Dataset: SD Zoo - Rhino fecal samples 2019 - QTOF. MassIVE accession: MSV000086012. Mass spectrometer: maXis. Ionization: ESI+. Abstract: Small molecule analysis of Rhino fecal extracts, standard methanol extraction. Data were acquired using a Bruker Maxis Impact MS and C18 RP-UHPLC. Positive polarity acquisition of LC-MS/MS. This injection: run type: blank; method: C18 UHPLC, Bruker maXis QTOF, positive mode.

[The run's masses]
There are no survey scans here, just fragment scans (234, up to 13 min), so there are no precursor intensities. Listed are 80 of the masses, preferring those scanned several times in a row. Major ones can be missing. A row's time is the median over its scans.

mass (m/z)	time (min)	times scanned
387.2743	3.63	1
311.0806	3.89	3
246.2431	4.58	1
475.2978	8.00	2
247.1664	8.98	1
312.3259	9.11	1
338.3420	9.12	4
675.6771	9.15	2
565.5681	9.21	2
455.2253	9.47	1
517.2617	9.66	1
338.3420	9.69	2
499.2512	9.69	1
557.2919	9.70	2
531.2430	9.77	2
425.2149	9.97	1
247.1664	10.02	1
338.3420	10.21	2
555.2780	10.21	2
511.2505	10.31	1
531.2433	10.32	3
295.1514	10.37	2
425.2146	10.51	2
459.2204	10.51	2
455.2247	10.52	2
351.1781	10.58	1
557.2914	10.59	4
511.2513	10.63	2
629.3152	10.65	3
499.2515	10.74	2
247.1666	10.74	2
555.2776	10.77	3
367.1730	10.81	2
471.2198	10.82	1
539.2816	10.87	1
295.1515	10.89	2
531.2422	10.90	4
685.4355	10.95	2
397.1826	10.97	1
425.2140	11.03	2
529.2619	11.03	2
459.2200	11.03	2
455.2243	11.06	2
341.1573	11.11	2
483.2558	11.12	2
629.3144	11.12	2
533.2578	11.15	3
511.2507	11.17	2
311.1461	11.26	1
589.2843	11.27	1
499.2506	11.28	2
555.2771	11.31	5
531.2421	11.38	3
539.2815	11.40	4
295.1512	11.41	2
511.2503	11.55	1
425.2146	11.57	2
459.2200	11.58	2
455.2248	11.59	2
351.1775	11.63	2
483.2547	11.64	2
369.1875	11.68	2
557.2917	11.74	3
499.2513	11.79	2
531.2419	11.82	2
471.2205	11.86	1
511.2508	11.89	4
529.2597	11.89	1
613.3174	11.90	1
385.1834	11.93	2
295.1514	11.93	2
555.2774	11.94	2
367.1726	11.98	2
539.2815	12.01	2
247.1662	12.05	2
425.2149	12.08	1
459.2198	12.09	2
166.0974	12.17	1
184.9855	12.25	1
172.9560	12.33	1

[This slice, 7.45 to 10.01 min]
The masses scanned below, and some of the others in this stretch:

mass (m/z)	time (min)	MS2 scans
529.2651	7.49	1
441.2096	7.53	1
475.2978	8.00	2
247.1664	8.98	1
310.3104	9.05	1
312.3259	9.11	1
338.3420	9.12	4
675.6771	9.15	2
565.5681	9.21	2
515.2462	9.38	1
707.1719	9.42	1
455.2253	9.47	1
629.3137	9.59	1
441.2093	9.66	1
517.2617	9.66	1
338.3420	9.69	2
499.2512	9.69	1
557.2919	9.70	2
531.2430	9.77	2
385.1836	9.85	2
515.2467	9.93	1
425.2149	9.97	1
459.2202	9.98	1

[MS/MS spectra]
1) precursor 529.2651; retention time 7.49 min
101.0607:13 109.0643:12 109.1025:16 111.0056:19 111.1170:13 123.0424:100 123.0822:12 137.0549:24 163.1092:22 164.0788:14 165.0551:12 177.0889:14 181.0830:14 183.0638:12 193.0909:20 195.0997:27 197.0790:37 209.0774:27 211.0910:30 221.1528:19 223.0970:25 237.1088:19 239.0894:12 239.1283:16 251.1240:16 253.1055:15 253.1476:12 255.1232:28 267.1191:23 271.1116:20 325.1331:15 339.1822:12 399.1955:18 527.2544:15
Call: By mass alone: 111.1170 C8H15+, 109.1025 C8H13+, 101.0607 C5H9O2+.

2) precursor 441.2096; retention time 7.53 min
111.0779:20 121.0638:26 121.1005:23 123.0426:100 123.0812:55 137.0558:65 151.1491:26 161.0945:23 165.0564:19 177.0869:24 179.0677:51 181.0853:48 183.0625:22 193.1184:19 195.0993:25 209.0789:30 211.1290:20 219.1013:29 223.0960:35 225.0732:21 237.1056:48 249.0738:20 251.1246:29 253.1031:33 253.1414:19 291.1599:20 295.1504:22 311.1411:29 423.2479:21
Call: Likely formula C20H34O9 ([M+Na]+, ion C20H34NaO9+). This scan alone may not settle the call.
Fragment ions: 291.1599: C17H23O4+; 253.1031: C11H18NaO5+; 249.0738: C11H14NaO5+; 225.0732: C9H14NaO5+; 219.1013: C13H15O3+; 211.1290: C10H20NaO3+; 161.0945: C9H14NaO+; 151.1491: C11H19+; 123.0812: C8H11O+; 121.1005: C9H13+; 111.0779: C5H12NaO+

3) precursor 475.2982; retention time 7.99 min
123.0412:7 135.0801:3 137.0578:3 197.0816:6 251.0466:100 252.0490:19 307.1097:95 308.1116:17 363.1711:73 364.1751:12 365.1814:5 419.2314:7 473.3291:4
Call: Likely formula C28H43O4P ([M+H]+, ion C28H44O4P+).
Fragment ions: 363.1711: C20H28O4P+; 307.1097: C16H20O4P+; 251.0466: C12H12O4P+

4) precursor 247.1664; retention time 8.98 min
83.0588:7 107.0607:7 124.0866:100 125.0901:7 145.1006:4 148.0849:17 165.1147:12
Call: Tentative composition C12H19N6+.
Fragment ions: 165.1147: C8H13N4+ loss of C4H6N2; 124.0866: C6H10N3+; 107.0607: C6H7N2+

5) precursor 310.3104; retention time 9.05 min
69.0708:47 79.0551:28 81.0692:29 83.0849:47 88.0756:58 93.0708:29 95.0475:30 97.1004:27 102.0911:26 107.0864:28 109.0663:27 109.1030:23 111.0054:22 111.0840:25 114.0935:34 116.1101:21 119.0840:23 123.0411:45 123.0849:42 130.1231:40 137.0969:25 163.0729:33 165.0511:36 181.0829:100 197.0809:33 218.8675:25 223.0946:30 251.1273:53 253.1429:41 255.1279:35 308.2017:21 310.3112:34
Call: Tentative composition C20H40NO+. Much of the strong signal is not assigned to this ion.

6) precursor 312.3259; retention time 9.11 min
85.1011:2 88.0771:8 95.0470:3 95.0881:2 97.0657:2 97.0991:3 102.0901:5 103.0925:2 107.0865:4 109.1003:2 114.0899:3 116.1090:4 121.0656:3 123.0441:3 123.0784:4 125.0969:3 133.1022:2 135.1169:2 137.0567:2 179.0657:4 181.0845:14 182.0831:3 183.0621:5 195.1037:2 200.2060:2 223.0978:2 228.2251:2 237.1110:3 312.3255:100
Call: Tentative composition C20H42NO+.

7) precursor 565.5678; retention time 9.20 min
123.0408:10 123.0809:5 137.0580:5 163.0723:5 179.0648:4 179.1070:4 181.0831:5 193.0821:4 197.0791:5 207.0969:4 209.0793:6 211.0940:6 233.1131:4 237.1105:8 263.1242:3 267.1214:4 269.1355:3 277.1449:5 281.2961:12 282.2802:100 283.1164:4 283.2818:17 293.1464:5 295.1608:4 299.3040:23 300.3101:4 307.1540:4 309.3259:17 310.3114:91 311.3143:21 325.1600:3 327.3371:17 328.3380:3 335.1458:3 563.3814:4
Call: Likely formula C36H72N2O2 ([M+H]+, ion C36H73N2O2+).
Chance of each structure for C36H72N2O2 [M+H]+: N-[2-(hexadecanoylamino)ethyl]octadecanamide, CCCCCCCCCCCCCCCCCC(=O)NCCNC(=O)CCCCCCCCCCCCCCC (0.22); N-[4-(hexadecanoylamino)butyl]hexadecanamide, CCCCCCCCCCCCCCCC(=O)NCCCCNC(=O)CCCCCCCCCCCCCCC (0.09); none of these (0.69)
Fragment ions: 327.3371: C20H43N2O+; 310.3114: C20H40NO+; 309.3259: C20H41N2+; 299.3040: C18H39N2O+; 282.2802: C18H36NO+; 281.2961: C18H37N2+; 123.0809: C8H11O+

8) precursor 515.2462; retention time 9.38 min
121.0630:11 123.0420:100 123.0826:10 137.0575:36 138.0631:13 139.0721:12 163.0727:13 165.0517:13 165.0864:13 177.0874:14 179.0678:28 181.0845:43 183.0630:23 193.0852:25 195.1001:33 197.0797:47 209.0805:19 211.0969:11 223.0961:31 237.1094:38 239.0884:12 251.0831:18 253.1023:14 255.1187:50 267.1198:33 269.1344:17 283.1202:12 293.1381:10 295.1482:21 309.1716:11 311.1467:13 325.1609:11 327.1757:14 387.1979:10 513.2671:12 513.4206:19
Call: Tentative composition C23H40NaO11+. This scan alone may not settle the call.
Fragment ions: 387.1979: C17H32NaO8+; 327.1757: C15H28NaO6+; 309.1716: C17H25O5+; 293.1381: C14H22NaO5+; 253.1023: C20H13+; 139.0721: C6H12NaO2+

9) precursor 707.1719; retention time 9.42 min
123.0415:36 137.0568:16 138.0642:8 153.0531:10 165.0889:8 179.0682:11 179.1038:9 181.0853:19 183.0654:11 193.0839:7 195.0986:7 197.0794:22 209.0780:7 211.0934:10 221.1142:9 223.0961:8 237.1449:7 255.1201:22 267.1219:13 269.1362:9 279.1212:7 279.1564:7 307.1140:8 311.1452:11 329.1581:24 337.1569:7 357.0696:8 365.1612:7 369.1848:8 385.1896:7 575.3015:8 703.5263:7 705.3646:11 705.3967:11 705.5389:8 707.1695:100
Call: Formula candidates: C37H32NaO13+, score 0.09.

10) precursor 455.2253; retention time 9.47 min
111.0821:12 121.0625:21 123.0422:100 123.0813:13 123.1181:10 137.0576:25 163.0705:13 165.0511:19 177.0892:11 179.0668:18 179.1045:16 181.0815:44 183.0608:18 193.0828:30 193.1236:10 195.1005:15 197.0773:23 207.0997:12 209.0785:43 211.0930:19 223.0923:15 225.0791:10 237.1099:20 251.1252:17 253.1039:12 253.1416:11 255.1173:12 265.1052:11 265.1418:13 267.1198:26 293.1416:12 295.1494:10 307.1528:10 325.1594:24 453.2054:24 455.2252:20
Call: Likely formula C21H36O9 ([M+Na]+, ion C21H36NaO9+). This scan alone may not settle the call.
Fragment ions: 455.2252: C21H36NaO9+ precursor; 307.1528: C15H24NaO5+; 265.1052: C12H18NaO5+; 253.1039: C11H18NaO5+; 207.0997: C10H16NaO3+; 193.1236: C12H17O2+; 123.1181: C9H15+; 123.0813: C8H11O+

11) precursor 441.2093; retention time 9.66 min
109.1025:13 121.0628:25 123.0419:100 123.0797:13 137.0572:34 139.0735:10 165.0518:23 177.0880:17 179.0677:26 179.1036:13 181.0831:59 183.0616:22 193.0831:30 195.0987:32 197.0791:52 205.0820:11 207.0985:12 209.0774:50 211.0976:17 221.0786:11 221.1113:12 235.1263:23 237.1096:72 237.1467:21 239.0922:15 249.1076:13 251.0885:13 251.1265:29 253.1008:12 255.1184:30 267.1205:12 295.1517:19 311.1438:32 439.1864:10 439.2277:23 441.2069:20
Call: Likely formula C20H34O9 ([M+Na]+, ion C20H34NaO9+). This scan alone may not settle the call.
Fragment ions: 441.2069: C20H34NaO9+ precursor; 251.0885: C11H16NaO5+; 237.1467: C12H22NaO3+; 221.0786: C10H14NaO4+; 207.0985: C10H16NaO3+; 139.0735: C6H12NaO2+; 123.0797: C8H11O+; 109.1025: C8H13+

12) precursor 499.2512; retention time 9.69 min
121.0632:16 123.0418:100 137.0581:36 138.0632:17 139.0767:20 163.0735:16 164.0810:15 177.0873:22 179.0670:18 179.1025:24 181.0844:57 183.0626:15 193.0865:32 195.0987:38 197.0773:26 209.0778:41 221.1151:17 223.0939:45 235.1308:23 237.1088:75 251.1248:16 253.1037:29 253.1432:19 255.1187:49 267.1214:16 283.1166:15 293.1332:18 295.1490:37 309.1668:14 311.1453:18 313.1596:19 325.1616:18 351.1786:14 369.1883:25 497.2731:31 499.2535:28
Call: By mass alone: 139.0767 C8H11O2+.

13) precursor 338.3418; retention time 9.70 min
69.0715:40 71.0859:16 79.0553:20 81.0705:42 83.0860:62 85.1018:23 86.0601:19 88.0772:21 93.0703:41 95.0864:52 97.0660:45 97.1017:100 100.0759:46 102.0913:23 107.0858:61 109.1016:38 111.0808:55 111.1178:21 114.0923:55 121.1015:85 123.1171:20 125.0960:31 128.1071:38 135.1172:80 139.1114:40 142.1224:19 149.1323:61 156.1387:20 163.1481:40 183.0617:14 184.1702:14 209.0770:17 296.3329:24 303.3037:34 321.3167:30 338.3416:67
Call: Likely formula C22H43NO ([M+H]+, ion C22H44NO+). Likely class: Fatty Acyls.
Fragment ions: 338.3416: C22H44NO+ precursor; 321.3167: C22H41O+ loss of NH3; 303.3037: C22H39+ loss of H2O + NH3; 296.3329: C20H42N+ loss of C2H2O; 184.1702: C11H22NO+; 163.1481: C12H19+; 156.1387: C9H18NO+; 149.1323: C11H17+; 142.1224: C8H16NO+; 139.1114: C9H15O+; 135.1172: C10H15+; 128.1071: C7H14NO+; 125.0960: C8H13O+; 123.1171: C9H15+; 121.1015: C9H13+; 114.0923: C6H12NO+; 111.1178: C8H15+; 111.0808: C7H11O+; 109.1016: C8H13+; 107.0858: C8H11+; 102.0913: C5H12NO+; 100.0759: C5H10NO+; 97.1017: C7H13+; 97.0660: C6H9O+; 95.0864: C7H11+; 93.0703: C7H9+; 86.0601: C4H8NO+; 85.1018: C6H13+; 83.0860: C6H11+; 81.0705: C6H9+; 79.0553: C6H7+; 71.0859: C5H11+

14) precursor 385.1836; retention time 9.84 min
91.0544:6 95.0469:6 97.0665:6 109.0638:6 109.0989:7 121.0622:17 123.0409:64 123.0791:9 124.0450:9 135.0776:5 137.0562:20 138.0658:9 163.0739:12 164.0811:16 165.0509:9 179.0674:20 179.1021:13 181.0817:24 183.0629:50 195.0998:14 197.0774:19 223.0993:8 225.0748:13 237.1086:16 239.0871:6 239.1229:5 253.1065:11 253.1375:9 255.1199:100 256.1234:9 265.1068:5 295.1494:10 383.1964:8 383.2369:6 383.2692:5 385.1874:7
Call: Tentative composition C17H30NaO8+.
Fragment ions: 385.1874: C17H30NaO8+ precursor; 253.1065: C11H18NaO5+; 225.0748: C9H14NaO5+; 135.0776: C7H12NaO+; 123.0791: C6H12NaO+; 95.0469: C4H8NaO+; 91.0544: C7H7+

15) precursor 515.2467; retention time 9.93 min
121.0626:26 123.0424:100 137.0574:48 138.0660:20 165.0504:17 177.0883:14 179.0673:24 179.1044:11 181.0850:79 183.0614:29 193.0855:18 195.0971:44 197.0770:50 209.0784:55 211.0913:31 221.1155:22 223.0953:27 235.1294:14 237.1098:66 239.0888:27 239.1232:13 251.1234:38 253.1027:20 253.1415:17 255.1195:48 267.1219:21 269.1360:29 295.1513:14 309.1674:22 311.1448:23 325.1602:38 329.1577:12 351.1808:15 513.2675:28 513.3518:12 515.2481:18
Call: Tentative composition C23H40NaO11+. This scan alone may not settle the call.
Fragment ions: 515.2481: C23H40NaO11+ precursor; 351.1808: C17H28NaO6+; 311.1448: C14H24NaO6+; 269.1360: C12H22NaO5+; 253.1027: C20H13+; 221.1155: C11H18NaO3+

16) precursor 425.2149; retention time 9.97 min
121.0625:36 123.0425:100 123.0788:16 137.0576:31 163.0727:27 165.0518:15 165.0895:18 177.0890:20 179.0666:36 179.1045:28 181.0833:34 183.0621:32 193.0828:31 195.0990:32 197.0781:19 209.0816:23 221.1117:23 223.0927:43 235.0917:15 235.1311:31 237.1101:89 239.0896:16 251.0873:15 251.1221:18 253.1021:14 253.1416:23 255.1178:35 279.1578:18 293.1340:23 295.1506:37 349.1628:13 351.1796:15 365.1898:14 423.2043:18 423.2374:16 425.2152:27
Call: Likely formula C20H34O8 ([M+Na]+, ion C20H34NaO8+).
Fragment ions: 425.2152: C20H34NaO8+ precursor; 293.1340: C14H22NaO5+; 279.1578: C14H24NaO4+; 251.0873: C11H16NaO5+; 165.0895: C8H14NaO2+; 123.0788: C6H12NaO+

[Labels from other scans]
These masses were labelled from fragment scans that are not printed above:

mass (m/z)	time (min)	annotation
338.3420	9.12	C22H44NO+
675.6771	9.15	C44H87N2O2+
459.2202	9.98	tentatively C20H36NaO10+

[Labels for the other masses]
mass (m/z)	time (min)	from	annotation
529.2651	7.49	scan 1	no label
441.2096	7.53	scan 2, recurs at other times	probably C20H34O9 [M+Na]+ (perhaps background, or a peak's tail)
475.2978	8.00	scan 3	probably C28H43O4P [M+H]+
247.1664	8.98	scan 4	tentatively C12H19N6+
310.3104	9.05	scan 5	tentatively C20H40NO+ (the spectrum may be mixed)
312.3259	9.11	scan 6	tentatively C20H42NO+
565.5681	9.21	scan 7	probably C36H72N2O2 [M+H]+
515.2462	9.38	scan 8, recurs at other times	tentatively C23H40NaO11+ (perhaps background, or a peak's tail)
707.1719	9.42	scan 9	no label
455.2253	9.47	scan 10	probably C21H36O9 [M+Na]+
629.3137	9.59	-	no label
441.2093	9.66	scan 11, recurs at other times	probably C20H34O9 [M+Na]+ (perhaps background, or a peak's tail)
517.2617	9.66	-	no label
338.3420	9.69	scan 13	probably C22H43NO [M+H]+
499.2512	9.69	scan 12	no label
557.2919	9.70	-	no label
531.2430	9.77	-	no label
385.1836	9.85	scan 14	tentatively C17H30NaO8+
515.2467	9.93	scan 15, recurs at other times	tentatively C23H40NaO11+ (perhaps background, or a peak's tail)
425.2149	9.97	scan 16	probably C20H34O8 [M+Na]+